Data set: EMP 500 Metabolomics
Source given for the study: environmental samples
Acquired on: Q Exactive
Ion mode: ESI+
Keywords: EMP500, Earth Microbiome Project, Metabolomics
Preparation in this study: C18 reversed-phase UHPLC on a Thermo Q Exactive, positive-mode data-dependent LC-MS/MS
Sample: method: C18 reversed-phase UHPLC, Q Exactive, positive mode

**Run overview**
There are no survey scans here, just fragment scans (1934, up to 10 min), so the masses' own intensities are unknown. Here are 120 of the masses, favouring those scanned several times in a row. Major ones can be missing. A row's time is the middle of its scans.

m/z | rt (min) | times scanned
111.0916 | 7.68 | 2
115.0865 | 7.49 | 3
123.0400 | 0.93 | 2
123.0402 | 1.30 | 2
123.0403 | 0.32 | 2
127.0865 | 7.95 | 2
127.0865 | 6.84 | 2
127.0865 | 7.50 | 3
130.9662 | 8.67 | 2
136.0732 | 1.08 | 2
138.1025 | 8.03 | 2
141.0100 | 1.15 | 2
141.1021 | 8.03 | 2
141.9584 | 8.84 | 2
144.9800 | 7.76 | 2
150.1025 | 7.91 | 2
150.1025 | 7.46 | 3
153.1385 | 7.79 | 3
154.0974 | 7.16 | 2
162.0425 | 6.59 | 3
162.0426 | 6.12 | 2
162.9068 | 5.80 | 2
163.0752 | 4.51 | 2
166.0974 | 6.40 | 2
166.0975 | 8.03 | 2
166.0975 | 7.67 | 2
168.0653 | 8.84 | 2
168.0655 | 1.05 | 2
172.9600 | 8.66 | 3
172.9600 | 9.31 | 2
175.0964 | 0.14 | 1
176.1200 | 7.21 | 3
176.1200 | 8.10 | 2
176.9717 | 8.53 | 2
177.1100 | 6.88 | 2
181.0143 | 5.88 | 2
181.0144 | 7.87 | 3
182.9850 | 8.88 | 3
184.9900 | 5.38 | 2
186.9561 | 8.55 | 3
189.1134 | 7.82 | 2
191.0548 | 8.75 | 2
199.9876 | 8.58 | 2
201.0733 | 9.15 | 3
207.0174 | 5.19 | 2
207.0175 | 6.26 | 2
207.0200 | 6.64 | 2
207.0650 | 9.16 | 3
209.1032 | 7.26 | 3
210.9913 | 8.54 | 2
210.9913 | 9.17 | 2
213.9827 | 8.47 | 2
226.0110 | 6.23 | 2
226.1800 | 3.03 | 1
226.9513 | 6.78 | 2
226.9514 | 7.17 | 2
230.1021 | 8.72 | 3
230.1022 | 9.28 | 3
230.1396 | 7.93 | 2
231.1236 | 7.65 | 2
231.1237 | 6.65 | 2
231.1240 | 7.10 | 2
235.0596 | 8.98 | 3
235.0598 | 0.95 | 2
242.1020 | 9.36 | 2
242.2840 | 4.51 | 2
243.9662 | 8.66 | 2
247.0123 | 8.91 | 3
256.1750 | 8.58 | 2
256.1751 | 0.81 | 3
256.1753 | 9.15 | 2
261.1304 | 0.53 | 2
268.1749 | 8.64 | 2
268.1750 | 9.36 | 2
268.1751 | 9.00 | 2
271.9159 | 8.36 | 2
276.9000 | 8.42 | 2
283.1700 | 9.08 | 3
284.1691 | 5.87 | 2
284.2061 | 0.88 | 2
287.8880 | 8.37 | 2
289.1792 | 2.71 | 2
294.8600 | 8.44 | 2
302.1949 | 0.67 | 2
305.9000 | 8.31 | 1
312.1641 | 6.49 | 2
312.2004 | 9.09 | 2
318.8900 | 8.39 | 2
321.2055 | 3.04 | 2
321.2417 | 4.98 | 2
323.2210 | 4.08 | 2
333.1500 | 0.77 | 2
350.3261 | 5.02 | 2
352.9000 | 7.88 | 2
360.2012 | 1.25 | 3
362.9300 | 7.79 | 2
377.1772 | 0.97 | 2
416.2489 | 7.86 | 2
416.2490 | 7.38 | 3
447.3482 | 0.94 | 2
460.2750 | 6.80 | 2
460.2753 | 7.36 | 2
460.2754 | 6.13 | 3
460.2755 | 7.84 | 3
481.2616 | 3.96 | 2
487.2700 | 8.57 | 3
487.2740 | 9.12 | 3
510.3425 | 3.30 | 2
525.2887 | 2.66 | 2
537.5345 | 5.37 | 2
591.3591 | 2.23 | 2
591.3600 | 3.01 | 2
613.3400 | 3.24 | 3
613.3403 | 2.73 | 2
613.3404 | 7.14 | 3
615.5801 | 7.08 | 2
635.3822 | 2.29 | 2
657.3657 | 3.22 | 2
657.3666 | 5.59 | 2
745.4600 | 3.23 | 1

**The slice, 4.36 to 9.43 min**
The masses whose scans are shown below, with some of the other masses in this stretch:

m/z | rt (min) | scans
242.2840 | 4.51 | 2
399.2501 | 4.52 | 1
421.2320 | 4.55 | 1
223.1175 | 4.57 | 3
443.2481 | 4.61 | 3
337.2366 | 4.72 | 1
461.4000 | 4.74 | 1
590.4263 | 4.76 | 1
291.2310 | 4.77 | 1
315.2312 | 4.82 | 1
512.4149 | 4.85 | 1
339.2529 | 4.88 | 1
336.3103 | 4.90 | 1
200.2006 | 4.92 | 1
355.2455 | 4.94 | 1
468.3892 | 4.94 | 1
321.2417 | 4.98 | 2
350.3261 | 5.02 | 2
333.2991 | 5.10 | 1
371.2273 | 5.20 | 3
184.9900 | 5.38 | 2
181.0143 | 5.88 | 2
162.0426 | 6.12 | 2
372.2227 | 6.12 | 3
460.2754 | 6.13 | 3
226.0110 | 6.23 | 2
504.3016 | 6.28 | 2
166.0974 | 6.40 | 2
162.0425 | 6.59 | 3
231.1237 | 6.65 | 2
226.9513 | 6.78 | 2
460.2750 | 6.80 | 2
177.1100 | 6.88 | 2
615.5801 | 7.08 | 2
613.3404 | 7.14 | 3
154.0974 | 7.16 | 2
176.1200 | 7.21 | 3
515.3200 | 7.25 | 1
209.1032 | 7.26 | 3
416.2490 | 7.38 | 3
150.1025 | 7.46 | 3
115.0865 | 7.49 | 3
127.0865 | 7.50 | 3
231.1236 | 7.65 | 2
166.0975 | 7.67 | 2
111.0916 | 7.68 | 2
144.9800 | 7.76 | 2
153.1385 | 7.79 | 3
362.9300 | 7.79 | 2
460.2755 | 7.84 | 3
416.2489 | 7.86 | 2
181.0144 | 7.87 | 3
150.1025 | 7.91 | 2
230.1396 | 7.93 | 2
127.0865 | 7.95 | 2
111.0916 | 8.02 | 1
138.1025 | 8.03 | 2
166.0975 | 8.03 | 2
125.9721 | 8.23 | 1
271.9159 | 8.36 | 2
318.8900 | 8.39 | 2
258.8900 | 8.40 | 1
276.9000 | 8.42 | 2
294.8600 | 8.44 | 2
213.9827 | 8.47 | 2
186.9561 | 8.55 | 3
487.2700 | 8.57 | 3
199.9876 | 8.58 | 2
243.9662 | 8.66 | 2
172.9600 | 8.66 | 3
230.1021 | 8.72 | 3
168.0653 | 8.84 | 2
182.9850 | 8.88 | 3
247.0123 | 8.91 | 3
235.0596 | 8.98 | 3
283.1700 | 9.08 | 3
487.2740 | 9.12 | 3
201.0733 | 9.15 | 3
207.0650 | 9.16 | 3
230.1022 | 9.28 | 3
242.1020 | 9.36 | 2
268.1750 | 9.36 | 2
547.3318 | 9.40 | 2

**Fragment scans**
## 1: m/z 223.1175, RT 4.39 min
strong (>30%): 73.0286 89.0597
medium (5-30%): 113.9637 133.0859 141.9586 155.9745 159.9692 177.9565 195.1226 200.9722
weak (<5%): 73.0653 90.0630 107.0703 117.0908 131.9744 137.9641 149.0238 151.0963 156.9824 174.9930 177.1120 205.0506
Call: Tentatively 2-[2-[2-(2-hydroxyethoxy)ethoxy]ethoxy]ethyl formate, O=COCCOCCOCCOCCO (C9H18O6, [M+H]+). Likely class: Carboxylic acids and derivatives.
Annotated peaks:
- 195.1226 = C8H19O5+ (CO lost)
- 89.0597 = C4H9O2+
- 73.0286 = C3H5O2+
Structure candidates for C9H18O6 [M+H]+, most likely first:
- 2-[2-[2-(2-hydroxyethoxy)ethoxy]ethoxy]ethyl formate, O=COCCOCCOCCOCCO: 0.51
- not listed: 0.49

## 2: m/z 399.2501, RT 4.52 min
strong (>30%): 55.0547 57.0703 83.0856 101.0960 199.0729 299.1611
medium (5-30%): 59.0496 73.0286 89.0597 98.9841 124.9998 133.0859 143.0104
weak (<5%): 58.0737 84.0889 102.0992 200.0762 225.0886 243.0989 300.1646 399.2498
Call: C18H39O7P, seen as [M+H]+; assigned to Tri(butoxyethyl)phosphate, CCCCOCCOP(=O)(OCCOCCCC)OCCOCCCC. Likely class: Organic phosphoric acids and derivatives.
Annotated peaks:
- 399.2498 = C18H40O7P+ precursor
- 299.1611 = C12H28O6P+ (piece *OP(=O)(OCCOCCCC)OCCOCCCC)
- 199.0729 = C6H16O5P+
- 143.0104 = C2H8O5P+
- 124.9998 = C2H6O4P+
- 101.0960 = C6H13O+ (piece *CCOCCCC)
- 98.9841 = H4O4P+
- 89.0597 = C4H9O2+
- 83.0856 = C6H11+
- 73.0286 = C3H5O2+
- 59.0496 = C3H7O+
- 57.0703 = C4H9+ (piece *CCCC)
- 55.0547 = C4H7+
Structure candidates for C18H39O7P [M+H]+, most likely first:
- Tri(butoxyethyl)phosphate, CCCCOCCOP(=O)(OCCOCCCC)OCCOCCCC: 0.97
- not listed: 0.03

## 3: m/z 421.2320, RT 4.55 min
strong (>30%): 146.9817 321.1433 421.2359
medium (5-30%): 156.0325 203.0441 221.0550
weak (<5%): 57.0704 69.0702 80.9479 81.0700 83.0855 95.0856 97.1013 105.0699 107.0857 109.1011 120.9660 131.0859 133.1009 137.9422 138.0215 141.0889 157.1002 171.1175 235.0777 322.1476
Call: Comes out with scan 2, and together they fit one molecule, C18H39O7P, as [M+H]+ there and [M+Na]+ here. Tri(butoxyethyl)phosphate, C18H39O7P, [M+Na]+, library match (level 2). SMILES CCCCOCCOP(=O)(OCCOCCCC)OCCOCCCC. Class: Organic acids and derivatives / Organic phosphoric acids and derivatives.
Annotated peaks:
- 421.2359 = C18H39NaO7P+ precursor
- 321.1433 = C12H27NaO6P+
- 221.0550 = C6H15NaO5P+
- 203.0441 = C6H13NaO4P+
- 146.9817 = C2H5NaO4P+
- 141.0889 = C6H14NaO2+

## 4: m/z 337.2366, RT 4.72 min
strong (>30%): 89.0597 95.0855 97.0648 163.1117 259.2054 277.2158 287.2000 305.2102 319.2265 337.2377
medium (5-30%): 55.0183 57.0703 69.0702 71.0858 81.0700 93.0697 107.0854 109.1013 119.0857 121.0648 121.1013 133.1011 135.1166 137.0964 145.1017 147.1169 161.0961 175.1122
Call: Ion formula C20H33O4+; adduct and structure open.
Annotated peaks:
- 337.2377 = C20H33O4+ precursor
- 319.2265 = C20H31O3+ (H2O lost)
- 305.2102 = C19H29O3+ (CH4O lost)
- 287.2000 = C19H27O2+
- 277.2158 = C18H29O2+ (C2H4O2 lost)
- 259.2054 = C18H27O+ (C2H6O3 lost)
- 175.1122 = C12H15O+
- 163.1117 = C11H15O+
- 161.0961 = C11H13O+
- 147.1169 = C11H15+
- 145.1017 = C11H13+
- 137.0964 = C9H13O+
- 135.1166 = C10H15+
- 121.1013 = C9H13+
- 121.0648 = C8H9O+
- 119.0857 = C9H11+
- 109.1013 = C8H13+
- 107.0854 = C8H11+
- 97.0648 = C6H9O+
- 95.0855 = C7H11+
- 93.0697 = C7H9+
- 81.0700 = C6H9+
- 71.0858 = C5H11+
- 69.0702 = C5H9+
- 57.0703 = C4H9+
- 55.0183 = C3H3O+

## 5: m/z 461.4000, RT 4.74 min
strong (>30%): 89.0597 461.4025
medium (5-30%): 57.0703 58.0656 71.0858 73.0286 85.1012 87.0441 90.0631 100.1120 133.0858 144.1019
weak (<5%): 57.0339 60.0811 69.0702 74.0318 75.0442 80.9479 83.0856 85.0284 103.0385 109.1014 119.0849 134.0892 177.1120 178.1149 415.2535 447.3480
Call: By mass alone: 144.1019 C7H14NO2+, 100.1120 C6H14N+, 89.0597 C4H9O2+, 87.0441 C4H7O2+, 85.1012 C6H13+, 85.0284 C4H5O2+, 75.0442 C3H7O2+, 73.0286 C3H5O2+, 71.0858 C5H11+, 60.0811 C3H10N+, 58.0656 C3H8N+, 57.0703 C4H9+. Possible markers: 89.0597 (polyethylene glycol unit). No confident formula. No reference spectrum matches.

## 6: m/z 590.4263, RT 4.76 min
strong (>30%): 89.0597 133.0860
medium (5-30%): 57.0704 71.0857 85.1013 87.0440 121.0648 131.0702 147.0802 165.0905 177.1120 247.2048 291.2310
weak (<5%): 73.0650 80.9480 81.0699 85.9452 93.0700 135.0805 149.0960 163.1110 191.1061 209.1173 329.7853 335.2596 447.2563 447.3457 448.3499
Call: Likely formula C31H56O9 ([M+NH4]+, ion C31H60NO9+). Likely class: Phenol ethers.
Annotated peaks:
- 291.2310 = C19H31O2+
- 247.2048 = C17H27O+
- 165.0905 = C10H13O2+
- 147.0802 = C10H11O+
- 131.0702 = C6H11O3+
- 121.0648 = C8H9O+
- 87.0440 = C4H7O2+
- 85.1013 = C6H13+
- 71.0857 = C5H11+
- 57.0704 = C4H9+
Structure candidates for C31H56O9 [M+NH4]+, most likely first:
- CCCCCCCCCc1ccc(OCCOCCOCCOCCOCCOCCOCCOCCO)cc1: 0.42
- CCCCCCC(C)(C)c1ccc(OCCOCCOCCOCCOCCOCCOCCOCCO)cc1: 0.07
- CCC(C)CCC(CC)c1ccc(OCCOCCOCCOCCOCCOCCOCCOCCO)cc1: 0.03
- not listed: 0.48

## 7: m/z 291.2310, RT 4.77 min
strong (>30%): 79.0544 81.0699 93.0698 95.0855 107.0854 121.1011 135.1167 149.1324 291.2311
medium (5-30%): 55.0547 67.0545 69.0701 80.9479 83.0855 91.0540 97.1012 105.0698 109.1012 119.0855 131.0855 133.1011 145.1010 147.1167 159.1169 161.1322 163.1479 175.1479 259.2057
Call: Ion formula C19H31O2+; adduct and structure open. Likely class: Fatty Acyls.
Annotated peaks:
- 291.2311 = C19H31O2+ precursor
- 259.2057 = C18H27O+ (CH4O lost)
- 175.1479 = C13H19+
- 163.1479 = C12H19+
- 161.1322 = C12H17+
- 159.1169 = C12H15+
- 149.1324 = C11H17+
- 147.1167 = C11H15+
- 145.1010 = C11H13+
- 135.1167 = C10H15+
- 131.0855 = C10H11+
- 121.1011 = C9H13+
- 119.0855 = C9H11+
- 109.1012 = C8H13+
- 107.0854 = C8H11+
- 105.0698 = C8H9+
- 97.1012 = C7H13+
- 95.0855 = C7H11+
- 93.0698 = C7H9+
- 91.0540 = C7H7+
- 83.0855 = C6H11+
- 81.0699 = C6H9+
- 79.0544 = C6H7+
- 69.0701 = C5H9+
- 67.0545 = C5H7+
- 55.0547 = C4H7+

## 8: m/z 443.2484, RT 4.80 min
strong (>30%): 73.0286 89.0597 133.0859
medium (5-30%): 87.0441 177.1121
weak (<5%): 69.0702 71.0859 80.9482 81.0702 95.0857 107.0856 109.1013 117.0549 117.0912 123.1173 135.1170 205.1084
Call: Likely formula C19H38O11 ([M+H]+, ion C19H39O11+).
Annotated peaks:
- 177.1121 = C8H17O4+
- 89.0597 = C4H9O2+
- 87.0441 = C4H7O2+
- 73.0286 = C3H5O2+
Structure candidates for C19H38O11 [M+H]+, most likely first:
- O=COCCOCCOCCOCCOCCOCCOCCOCCOCCO (in silico): 0.17
- O=C(O)CCOCCOCCOCCOCCOCCOCCOCCOCCO: 0.05
- not listed: 0.78

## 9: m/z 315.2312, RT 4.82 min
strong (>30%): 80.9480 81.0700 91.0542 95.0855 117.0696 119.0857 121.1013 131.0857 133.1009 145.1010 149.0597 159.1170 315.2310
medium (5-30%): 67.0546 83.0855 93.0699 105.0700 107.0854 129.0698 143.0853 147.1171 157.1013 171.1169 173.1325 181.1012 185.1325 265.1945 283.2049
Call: Ion formula C21H31O2+; adduct and structure open.
Annotated peaks:
- 315.2310 = C21H31O2+ precursor
- 283.2049 = C20H27O+ (CH4O lost)
- 265.1945 = C20H25+
- 185.1325 = C14H17+
- 173.1325 = C13H17+
- 171.1169 = C13H15+
- 159.1170 = C12H15+
- 157.1013 = C12H13+
- 149.0597 = C9H9O2+
- 147.1171 = C11H15+
- 145.1010 = C11H13+
- 143.0853 = C11H11+
- 131.0857 = C10H11+
- 129.0698 = C10H9+
- 121.1013 = C9H13+
- 119.0857 = C9H11+
- 117.0696 = C9H9+
- 107.0854 = C8H11+
- 105.0700 = C8H9+
- 95.0855 = C7H11+
- 93.0699 = C7H9+
- 91.0542 = C7H7+
- 83.0855 = C6H11+
- 81.0700 = C6H9+
- 67.0546 = C5H7+

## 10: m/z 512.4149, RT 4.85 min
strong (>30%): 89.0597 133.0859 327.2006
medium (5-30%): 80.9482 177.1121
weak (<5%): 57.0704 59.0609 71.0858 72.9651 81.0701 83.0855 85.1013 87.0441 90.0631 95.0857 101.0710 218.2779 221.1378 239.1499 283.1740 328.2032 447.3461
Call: Likely formula C26H54O8 ([M+NH4]+, ion C26H58NO8+). Likely class: Organooxygen compounds.
Annotated peaks:
- 327.2006 = C14H31O8+
- 177.1121 = C8H17O4+
- 89.0597 = C4H9O2+

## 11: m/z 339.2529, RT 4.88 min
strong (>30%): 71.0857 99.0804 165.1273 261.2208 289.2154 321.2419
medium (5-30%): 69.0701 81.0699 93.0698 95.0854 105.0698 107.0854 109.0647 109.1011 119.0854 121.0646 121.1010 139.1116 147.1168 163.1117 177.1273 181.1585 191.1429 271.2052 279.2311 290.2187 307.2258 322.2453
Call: Likely formula C20H34O4 ([M+H]+, ion C20H35O4+).
Annotated peaks:
- 321.2419 = C20H33O3+ (H2O lost)
- 307.2258 = C19H31O3+ (CH4O lost)
- 289.2154 = C19H29O2+
- 279.2311 = C18H31O2+ (C2H4O2 lost)
- 271.2052 = C19H27O+
- 261.2208 = C18H29O+ (C2H6O3 lost)
- 191.1429 = C13H19O+
- 181.1585 = C12H21O+
- 177.1273 = C12H17O+
- 165.1273 = C11H17O+
- 163.1117 = C11H15O+
- 147.1168 = C11H15+
- 139.1116 = C9H15O+
- 121.1010 = C9H13+
- 121.0646 = C8H9O+
- 119.0854 = C9H11+
- 109.1011 = C8H13+
- 109.0647 = C7H9O+
- 107.0854 = C8H11+
- 105.0698 = C8H9+
- 99.0804 = C6H11O+
- 95.0854 = C7H11+
- 93.0698 = C7H9+
- 81.0699 = C6H9+
- 71.0857 = C5H11+
- 69.0701 = C5H9+

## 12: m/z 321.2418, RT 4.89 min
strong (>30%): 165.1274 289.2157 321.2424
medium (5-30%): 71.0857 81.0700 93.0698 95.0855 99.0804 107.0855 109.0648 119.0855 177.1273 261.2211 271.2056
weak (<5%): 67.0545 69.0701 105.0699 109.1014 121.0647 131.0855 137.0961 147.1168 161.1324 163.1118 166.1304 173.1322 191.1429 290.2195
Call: Ion formula C20H33O3+; adduct and structure open.
Annotated peaks:
- 321.2424 = C20H33O3+ precursor
- 289.2157 = C19H29O2+ (CH4O lost)
- 271.2056 = C19H27O+
- 261.2211 = C18H29O+ (C2H4O2 lost)
- 191.1429 = C13H19O+
- 177.1273 = C12H17O+
- 173.1322 = C13H17+
- 165.1274 = C11H17O+
- 163.1118 = C11H15O+
- 161.1324 = C12H17+
- 137.0961 = C9H13O+
- 121.0647 = C8H9O+
- 119.0855 = C9H11+
- 109.1014 = C8H13+
- 109.0648 = C7H9O+
- 107.0855 = C8H11+
- 105.0699 = C8H9+
- 99.0804 = C6H11O+
- 95.0855 = C7H11+
- 93.0698 = C7H9+
- 81.0700 = C6H9+
- 71.0857 = C5H11+
- 69.0701 = C5H9+
Structure candidates, most likely first:
- methyl (E)-9-(3-methyl-5-pentylfuran-2-yl)non-8-enoate, CCCCCc1cc(C)c(C=CCCCCCCC(=O)OC)o1 as [M+H]+: 0.27
- methyl 9-hydroxy-9-(3-methyl-5-pentylfuran-2-yl)nonanoate, CCCCCc1cc(C)c(C(O)CCCCCCCC(=O)OC)o1 as [M+H-H2O]+: 0.06
- not listed: 0.67

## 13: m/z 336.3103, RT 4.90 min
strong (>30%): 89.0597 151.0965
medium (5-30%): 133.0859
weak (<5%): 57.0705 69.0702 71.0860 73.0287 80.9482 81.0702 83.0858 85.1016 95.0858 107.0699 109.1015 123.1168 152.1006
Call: [M+NH4]+ of C18H38O4; probably Triethylene Glycol Monododecyl Ether, CCCCCCCCCCCCOCCOCCOCCO or a near isomer. Likely class: Organooxygen compounds.
Annotated peaks:
- 151.0965 = C6H15O4+
- 107.0699 = C4H11O3+

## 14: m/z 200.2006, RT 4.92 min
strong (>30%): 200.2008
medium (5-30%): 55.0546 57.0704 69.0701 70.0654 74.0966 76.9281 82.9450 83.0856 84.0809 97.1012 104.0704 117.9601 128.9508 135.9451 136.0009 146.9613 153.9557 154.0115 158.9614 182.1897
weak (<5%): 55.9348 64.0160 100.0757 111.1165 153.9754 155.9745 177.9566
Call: Likely formula C12H25NO ([M+H]+, ion C12H26NO+).
Annotated peaks:
- 200.2008 = C12H26NO+ precursor
- 182.1897 = C12H24N+ (H2O lost)
- 111.1165 = C8H15+ (C4H11NO lost)
- 100.0757 = C5H10NO+
- 97.1012 = C7H13+
- 84.0809 = C5H10N+
- 83.0856 = C6H11+
- 74.0966 = C4H12N+
- 70.0654 = C4H8N+
- 69.0701 = C5H9+
- 57.0704 = C4H9+
- 55.0546 = C4H7+

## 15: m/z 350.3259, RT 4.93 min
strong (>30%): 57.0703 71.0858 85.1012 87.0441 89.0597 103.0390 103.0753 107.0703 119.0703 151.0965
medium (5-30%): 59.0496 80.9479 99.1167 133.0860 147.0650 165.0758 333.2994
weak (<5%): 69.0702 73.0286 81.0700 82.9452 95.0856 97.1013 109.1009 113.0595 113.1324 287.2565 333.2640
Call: Likely formula C19H40O4 ([M+NH4]+, ion C19H44NO4+). Likely class: Organooxygen compounds.
Annotated peaks:
- 333.2994 = C19H41O4+ (NH3 lost)
- 151.0965 = C6H15O4+
- 119.0703 = C5H11O3+
- 113.1324 = C8H17+
- 109.1009 = C8H13+
- 107.0703 = C4H11O3+
- 103.0753 = C5H11O2+
- 103.0390 = C4H7O3+
- 99.1167 = C7H15+
- 95.0856 = C7H11+
- 87.0441 = C4H7O2+
- 85.1012 = C6H13+
- 81.0700 = C6H9+
- 71.0858 = C5H11+
- 69.0702 = C5H9+
- 59.0496 = C3H7O+
- 57.0703 = C4H9+
Structure candidates for C19H40O4 [M+NH4]+, most likely first:
- 2-[2-(2-tridecoxyethoxy)ethoxy]ethanol, CCCCCCCCCCCCCOCCOCCOCCO: 0.43
- 2-[2-[2-(2-pentyloctoxy)ethoxy]ethoxy]ethanol, CCCCCCC(CCCCC)COCCOCCOCCO: 0.04
- 3-[2-(2-dodecoxyethoxy)ethoxy]propan-1-ol, CCCCCCCCCCCCOCCOCCOCCCO: 0.03
- not listed: 0.50

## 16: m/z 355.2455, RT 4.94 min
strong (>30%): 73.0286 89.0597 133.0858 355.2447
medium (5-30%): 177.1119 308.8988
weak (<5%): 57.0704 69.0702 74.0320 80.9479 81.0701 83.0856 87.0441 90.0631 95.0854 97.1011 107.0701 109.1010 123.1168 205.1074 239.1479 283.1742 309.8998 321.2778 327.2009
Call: By mass alone: 89.0597 C4H9O2+, 73.0286 C3H5O2+. Possible markers: 89.0597 (polyethylene glycol unit). No confident formula. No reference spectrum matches.

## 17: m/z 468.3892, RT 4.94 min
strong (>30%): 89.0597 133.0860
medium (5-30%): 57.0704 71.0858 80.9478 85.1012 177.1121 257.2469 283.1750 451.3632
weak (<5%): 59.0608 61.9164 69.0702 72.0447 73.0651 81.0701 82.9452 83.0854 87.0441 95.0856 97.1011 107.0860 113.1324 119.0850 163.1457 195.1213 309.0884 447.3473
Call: Tentatively Hexaethylene glycol monododecyl ether, CCCCCCCCCCCCOCCOCCOCCOCCOCCOCCO or a related isomer (C24H50O7, [M+NH4]+). Likely class: Organooxygen compounds.
Annotated peaks:
- 451.3632 = C24H51O7+ (NH3 lost)
- 283.1750 = C12H27O7+
- 257.2469 = C16H33O2+
- 85.1012 = C6H13+
- 71.0858 = C5H11+
- 57.0704 = C4H9+

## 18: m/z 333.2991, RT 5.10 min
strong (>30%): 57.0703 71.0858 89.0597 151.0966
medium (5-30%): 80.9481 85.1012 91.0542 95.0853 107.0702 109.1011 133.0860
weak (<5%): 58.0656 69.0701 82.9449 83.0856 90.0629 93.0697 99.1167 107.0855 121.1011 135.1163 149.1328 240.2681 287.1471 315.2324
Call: Elutes with scan 15, and together they fit one molecule, C19H40O4, as [M+NH4]+ there and [M+H]+ here. Tentatively 2-[2-(2-tridecoxyethoxy)ethoxy]ethanol, CCCCCCCCCCCCCOCCOCCOCCO or a related isomer (C19H40O4, [M+H]+). Likely class: Organooxygen compounds.
Annotated peaks:
- 151.0966 = C6H15O4+
- 109.1011 = C8H13+
- 107.0702 = C4H11O3+
- 95.0853 = C7H11+
- 91.0542 = C7H7+
- 85.1012 = C6H13+
- 71.0858 = C5H11+
- 69.0701 = C5H9+
- 57.0703 = C4H9+

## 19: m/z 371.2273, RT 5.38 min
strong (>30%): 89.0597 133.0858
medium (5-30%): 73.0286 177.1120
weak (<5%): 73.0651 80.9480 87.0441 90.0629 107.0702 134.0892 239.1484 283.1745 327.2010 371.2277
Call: Ion formula C16H35O9+; adduct and structure open. Likely class: Organooxygen compounds.
Annotated peaks:
- 371.2277 = C16H35O9+ precursor
- 327.2010 = C14H31O8+ (C2H4O lost)
- 177.1120 = C8H17O4+
- 89.0597 = C4H9O2+
- 87.0441 = C4H7O2+
- 73.0286 = C3H5O2+

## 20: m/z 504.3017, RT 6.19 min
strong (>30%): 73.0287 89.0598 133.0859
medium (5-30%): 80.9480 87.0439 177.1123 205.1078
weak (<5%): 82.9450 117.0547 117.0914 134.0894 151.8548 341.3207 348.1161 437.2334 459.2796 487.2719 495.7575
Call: Likely formula C21H42O12 ([M+NH4]+, ion C21H46NO12+). Likely class: Carboxylic acids and derivatives.
Annotated peaks:
- 205.1078 = C9H17O5+
- 177.1123 = C8H17O4+
- 89.0598 = C4H9O2+
- 87.0439 = C4H7O2+
- 73.0287 = C3H5O2+

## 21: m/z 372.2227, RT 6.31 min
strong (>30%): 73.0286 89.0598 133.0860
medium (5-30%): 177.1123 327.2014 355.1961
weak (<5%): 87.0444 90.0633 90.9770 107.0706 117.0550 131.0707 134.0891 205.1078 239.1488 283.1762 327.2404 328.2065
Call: Likely formula C15H30O9 ([M+NH4]+, ion C15H34NO9+). Likely class: Carboxylic acids and derivatives.
Annotated peaks:
- 355.1961 = C15H31O9+ (NH3 lost)
- 327.2014 = C14H31O8+ (CH3NO lost)
- 177.1123 = C8H17O4+
- 89.0598 = C4H9O2+
- 73.0286 = C3H5O2+
Structure candidates for C15H30O9 [M+NH4]+, most likely first:
- O=COCCOCCOCCOCCOCCOCCOCCO (in silico): 0.22
- O=C(O)CCOCCOCCOCCOCCOCCOCCO: 0.05
- not listed: 0.73

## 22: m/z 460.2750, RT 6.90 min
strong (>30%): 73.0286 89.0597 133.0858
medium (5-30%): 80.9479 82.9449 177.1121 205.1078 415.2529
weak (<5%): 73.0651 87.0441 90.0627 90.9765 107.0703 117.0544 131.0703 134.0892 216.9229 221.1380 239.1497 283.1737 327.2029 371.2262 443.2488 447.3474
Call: Likely formula C19H38O11 ([M+NH4]+, ion C19H42NO11+). Likely class: Carboxylic acids and derivatives.
Annotated peaks:
- 415.2529 = C18H39O10+ (CH3NO lost)
- 205.1078 = C9H17O5+
- 177.1121 = C8H17O4+
- 89.0597 = C4H9O2+
- 73.0286 = C3H5O2+
Structure candidates for C19H38O11 [M+NH4]+, most likely first:
- O=COCCOCCOCCOCCOCCOCCOCCOCCOCCO (in silico): 0.21
- not listed: 0.79

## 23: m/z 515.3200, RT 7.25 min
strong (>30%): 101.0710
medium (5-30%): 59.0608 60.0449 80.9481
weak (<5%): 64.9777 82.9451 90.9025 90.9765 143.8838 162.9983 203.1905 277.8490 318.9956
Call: By mass alone: 101.0710 C4H9N2O+, 60.0449 C2H6NO+, 59.0608 C2H7N2+. No confident formula. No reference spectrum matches.

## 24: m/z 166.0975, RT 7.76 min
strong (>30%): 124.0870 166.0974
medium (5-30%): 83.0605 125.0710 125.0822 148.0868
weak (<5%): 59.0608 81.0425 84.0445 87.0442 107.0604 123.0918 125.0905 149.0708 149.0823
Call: Likely formula C8H11N3O ([M+H]+, ion C8H12N3O+).
Annotated peaks:
- 166.0974 = C8H12N3O+ precursor
- 148.0868 = C8H10N3+ (H2O lost)
- 125.0710 = C6H9N2O+ (C2H3N lost)
- 124.0870 = C6H10N3+ (C2H2O lost)
- 84.0445 = C4H6NO+ (C4H6N2 lost)
- 83.0605 = C4H7N2+ (C4H5NO lost)
Structure candidates for C8H11N3O [M+H]+, most likely first:
- N-(2,5-dimethylpyrimidin-4-yl)acetamide, CC(=O)Nc1nc(C)ncc1C (in silico): 0.09
- CC(=O)Nc1cnc(C)nc1C (in silico): 0.04
- CC(=O)Nc1nc(C)cnc1C (in silico): 0.04
- not listed: 0.83

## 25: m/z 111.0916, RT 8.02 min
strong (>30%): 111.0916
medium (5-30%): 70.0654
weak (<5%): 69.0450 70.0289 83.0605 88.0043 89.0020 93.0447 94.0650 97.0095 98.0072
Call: Ion formula C6H11N2+; adduct and structure open.
Annotated peaks:
- 111.0916 = C6H11N2+ precursor
- 83.0605 = C4H7N2+ (C2H4 lost)
- 70.0654 = C4H8N+ (C2H3N lost)
- 69.0450 = C3H5N2+ (C3H6 lost)

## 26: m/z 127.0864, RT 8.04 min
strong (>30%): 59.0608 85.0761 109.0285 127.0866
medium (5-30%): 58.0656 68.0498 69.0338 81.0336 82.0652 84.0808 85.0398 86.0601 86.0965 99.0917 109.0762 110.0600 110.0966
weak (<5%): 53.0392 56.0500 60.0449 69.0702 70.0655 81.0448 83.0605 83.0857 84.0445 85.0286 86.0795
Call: Likely formula C6H10N2O ([M+H]+, ion C6H11N2O+).
Annotated peaks:
- 127.0866 = C6H11N2O+ precursor
- 110.0600 = C6H8NO+ (NH3 lost)
- 109.0762 = C6H9N2+ (H2O lost)
- 99.0917 = C5H11N2+ (CO lost)
- 86.0601 = C4H8NO+ (C2H3N lost)
- 85.0761 = C4H9N2+ (C2H2O lost)
- 85.0398 = C3H5N2O+ (C3H6 lost)
- 84.0808 = C5H10N+ (HNCO lost)
- 84.0445 = C4H6NO+ (C2H5N lost)
- 82.0652 = C5H8N+ (CH3NO lost)
- 81.0336 = C5H5O+ (CH6N2 lost)
- 70.0655 = C4H8N+ (C2H3NO lost)
- 69.0702 = C5H9+ (CH2N2O lost)
- 69.0338 = C4H5O+ (C2H6N2 lost)
- 68.0498 = C4H6N+ (C2H5NO lost)
- 60.0449 = C2H6NO+ (C4H5N lost)
- 59.0608 = C2H7N2+ (C4H4O lost)
- 58.0656 = C3H8N+ (C3H3NO lost)
Structure candidates for C6H10N2O [M+H]+, most likely first:
- 2,4-dimethyl-4,5-dihydro-1H-pyrimidin-6-one, CC1=NC(C)CC(=O)N1: 0.32
- 2,5-dimethyl-4,5-dihydro-1H-pyrimidin-6-one, CC1=NCC(C)C(=O)N1: 0.12
- 2-methyl-1,4,5,6-tetrahydro-1,3-diazepin-7-one, CC1=NCCCC(=O)N1: 0.05
- not listed: 0.51

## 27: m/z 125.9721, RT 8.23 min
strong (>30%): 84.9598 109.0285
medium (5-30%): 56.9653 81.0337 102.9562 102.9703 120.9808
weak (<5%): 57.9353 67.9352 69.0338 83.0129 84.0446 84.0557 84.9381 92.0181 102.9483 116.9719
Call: Reads as inorganic or metal-containing ion.

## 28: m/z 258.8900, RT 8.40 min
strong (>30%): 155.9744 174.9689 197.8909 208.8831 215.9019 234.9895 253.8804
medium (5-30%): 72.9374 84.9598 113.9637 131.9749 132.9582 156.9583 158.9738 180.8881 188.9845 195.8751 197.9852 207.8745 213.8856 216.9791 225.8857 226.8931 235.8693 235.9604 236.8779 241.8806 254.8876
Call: Reads as inorganic or metal-containing ion.

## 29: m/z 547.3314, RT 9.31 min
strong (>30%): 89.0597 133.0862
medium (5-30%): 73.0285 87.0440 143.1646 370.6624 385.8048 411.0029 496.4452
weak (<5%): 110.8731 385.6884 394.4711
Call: [M+H]+ of C24H50O13, probably dodecaethylene glycol, OCCOCCOCCOCCOCCOCCOCCOCCOCCOCCOCCOCCO. Likely class: Organooxygen compounds.
Annotated peaks:
- 89.0597 = C4H9O2+ (piece *CCOCCO)
- 87.0440 = C4H7O2+
- 73.0285 = C3H5O2+
Structure candidates for C24H50O13 [M+H]+, most likely first:
- dodecaethylene glycol, OCCOCCOCCOCCOCCOCCOCCOCCOCCOCCOCCOCCO: 0.81
- not listed: 0.19

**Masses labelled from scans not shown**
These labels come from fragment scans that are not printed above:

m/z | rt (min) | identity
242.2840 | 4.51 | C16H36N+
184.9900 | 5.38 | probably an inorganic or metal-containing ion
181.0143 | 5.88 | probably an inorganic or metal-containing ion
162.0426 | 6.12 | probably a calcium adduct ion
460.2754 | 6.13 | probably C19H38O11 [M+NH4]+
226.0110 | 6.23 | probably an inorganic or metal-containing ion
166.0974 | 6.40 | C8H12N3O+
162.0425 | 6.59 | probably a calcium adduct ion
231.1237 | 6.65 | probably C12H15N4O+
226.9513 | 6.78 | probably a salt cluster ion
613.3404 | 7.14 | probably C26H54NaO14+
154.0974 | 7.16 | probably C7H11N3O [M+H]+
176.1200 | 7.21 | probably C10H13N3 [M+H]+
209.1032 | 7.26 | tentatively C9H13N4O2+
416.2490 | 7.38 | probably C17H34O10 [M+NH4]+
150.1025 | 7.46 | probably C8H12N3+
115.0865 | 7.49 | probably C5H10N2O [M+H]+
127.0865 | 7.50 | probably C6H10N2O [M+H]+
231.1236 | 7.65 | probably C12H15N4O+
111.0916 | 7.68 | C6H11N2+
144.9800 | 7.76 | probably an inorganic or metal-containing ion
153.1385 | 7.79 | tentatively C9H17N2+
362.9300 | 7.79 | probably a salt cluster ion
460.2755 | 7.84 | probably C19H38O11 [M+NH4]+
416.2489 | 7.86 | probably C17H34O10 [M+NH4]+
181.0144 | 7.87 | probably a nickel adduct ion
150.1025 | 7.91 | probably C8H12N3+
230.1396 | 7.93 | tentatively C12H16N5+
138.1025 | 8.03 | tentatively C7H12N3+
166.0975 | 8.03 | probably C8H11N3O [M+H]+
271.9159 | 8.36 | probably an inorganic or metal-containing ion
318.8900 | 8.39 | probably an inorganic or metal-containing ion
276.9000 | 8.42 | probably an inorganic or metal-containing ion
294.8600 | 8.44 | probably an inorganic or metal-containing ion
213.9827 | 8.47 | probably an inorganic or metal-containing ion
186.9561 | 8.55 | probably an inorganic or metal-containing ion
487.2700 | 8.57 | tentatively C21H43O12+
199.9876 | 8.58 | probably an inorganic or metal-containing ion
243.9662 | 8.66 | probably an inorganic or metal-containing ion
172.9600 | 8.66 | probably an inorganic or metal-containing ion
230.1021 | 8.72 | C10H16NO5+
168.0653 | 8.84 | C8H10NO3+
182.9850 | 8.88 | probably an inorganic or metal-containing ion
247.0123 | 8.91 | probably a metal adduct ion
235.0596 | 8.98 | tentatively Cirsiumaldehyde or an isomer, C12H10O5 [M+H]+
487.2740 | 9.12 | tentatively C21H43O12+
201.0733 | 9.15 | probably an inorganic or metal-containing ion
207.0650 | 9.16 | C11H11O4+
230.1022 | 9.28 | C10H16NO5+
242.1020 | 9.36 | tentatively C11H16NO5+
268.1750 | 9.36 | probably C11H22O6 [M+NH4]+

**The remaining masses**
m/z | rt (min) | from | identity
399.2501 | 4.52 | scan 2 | Tri(butoxyethyl)phosphate, C18H39O7P [M+H]+, usually a lab contaminant
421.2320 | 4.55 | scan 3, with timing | probably [M+Na]+ of the molecule that gives 399.2501 (Tri(butoxyethyl)phosphate), usually a lab contaminant
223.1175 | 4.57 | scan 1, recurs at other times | tentatively 2-[2-[2-(2-hydroxyethoxy)ethoxy]ethoxy]ethyl formate, C9H18O6 [M+H]+, usually a lab contaminant (perhaps background, or a peak's tail)
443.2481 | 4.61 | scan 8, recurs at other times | probably C19H38O11 [M+H]+ (perhaps background, or a peak's tail)
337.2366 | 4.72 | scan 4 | C20H33O4+
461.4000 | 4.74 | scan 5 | unlabelled
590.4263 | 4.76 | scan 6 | probably C31H56O9 [M+NH4]+
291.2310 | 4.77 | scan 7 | C19H31O2+
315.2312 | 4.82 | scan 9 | C21H31O2+
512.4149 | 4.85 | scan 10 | probably C26H54O8 [M+NH4]+, in a PEG-type series, so probably a contaminant
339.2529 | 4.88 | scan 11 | probably C20H34O4 [M+H]+
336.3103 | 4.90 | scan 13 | likely Triethylene Glycol Monododecyl Ether or an isomer, C18H38O4 [M+NH4]+, usually a lab contaminant
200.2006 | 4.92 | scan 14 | probably C12H25NO [M+H]+
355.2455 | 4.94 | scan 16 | unlabelled
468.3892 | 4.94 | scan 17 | tentatively Hexaethylene glycol monododecyl ether or an isomer, C24H50O7 [M+NH4]+, usually a lab contaminant
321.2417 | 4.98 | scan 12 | C20H33O3+
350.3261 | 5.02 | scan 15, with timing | probably [M+NH4]+ of the molecule that gives 333.2991 (tentatively 2-[2-(2-tridecoxyethoxy)ethoxy]ethanol or an isomer), usually a lab contaminant
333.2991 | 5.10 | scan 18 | tentatively 2-[2-(2-tridecoxyethoxy)ethoxy]ethanol or an isomer, C19H40O4 [M+H]+, usually a lab contaminant
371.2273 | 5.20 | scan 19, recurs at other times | C16H35O9+ (perhaps background, or a peak's tail)
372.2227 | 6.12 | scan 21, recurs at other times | probably C15H30O9 [M+NH4]+ (perhaps background, or a peak's tail)
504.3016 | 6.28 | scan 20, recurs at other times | probably C21H42O12 [M+NH4]+ (perhaps background, or a peak's tail)
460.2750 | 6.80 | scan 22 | probably C19H38O11 [M+NH4]+
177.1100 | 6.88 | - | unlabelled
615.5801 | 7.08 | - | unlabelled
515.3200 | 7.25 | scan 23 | unlabelled
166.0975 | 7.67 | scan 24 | probably C8H11N3O [M+H]+
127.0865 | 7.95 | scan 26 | probably C6H10N2O [M+H]+
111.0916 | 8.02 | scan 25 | C6H11N2+
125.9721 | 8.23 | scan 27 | probably an inorganic or metal-containing ion
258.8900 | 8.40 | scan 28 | probably an inorganic or metal-containing ion
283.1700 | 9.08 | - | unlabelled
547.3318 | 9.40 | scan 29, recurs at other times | likely dodecaethylene glycol, C24H50O13 [M+H]+, usually a lab contaminant (perhaps background, or a peak's tail)

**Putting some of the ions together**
- At 4.52 min, 2 masses probably come from one molecule, Tri(butoxyethyl)phosphate (C18H39O7P), usually a lab contaminant: 399.2501 [M+H]+ and 421.2320 [M+Na]+.
- At 5.10 min, 2 masses probably come from one molecule, tentatively 2-[2-(2-tridecoxyethoxy)ethoxy]ethanol or an isomer (C19H40O4), usually a lab contaminant: 333.2991 [M+H]+ and 350.3261 [M+NH4]+.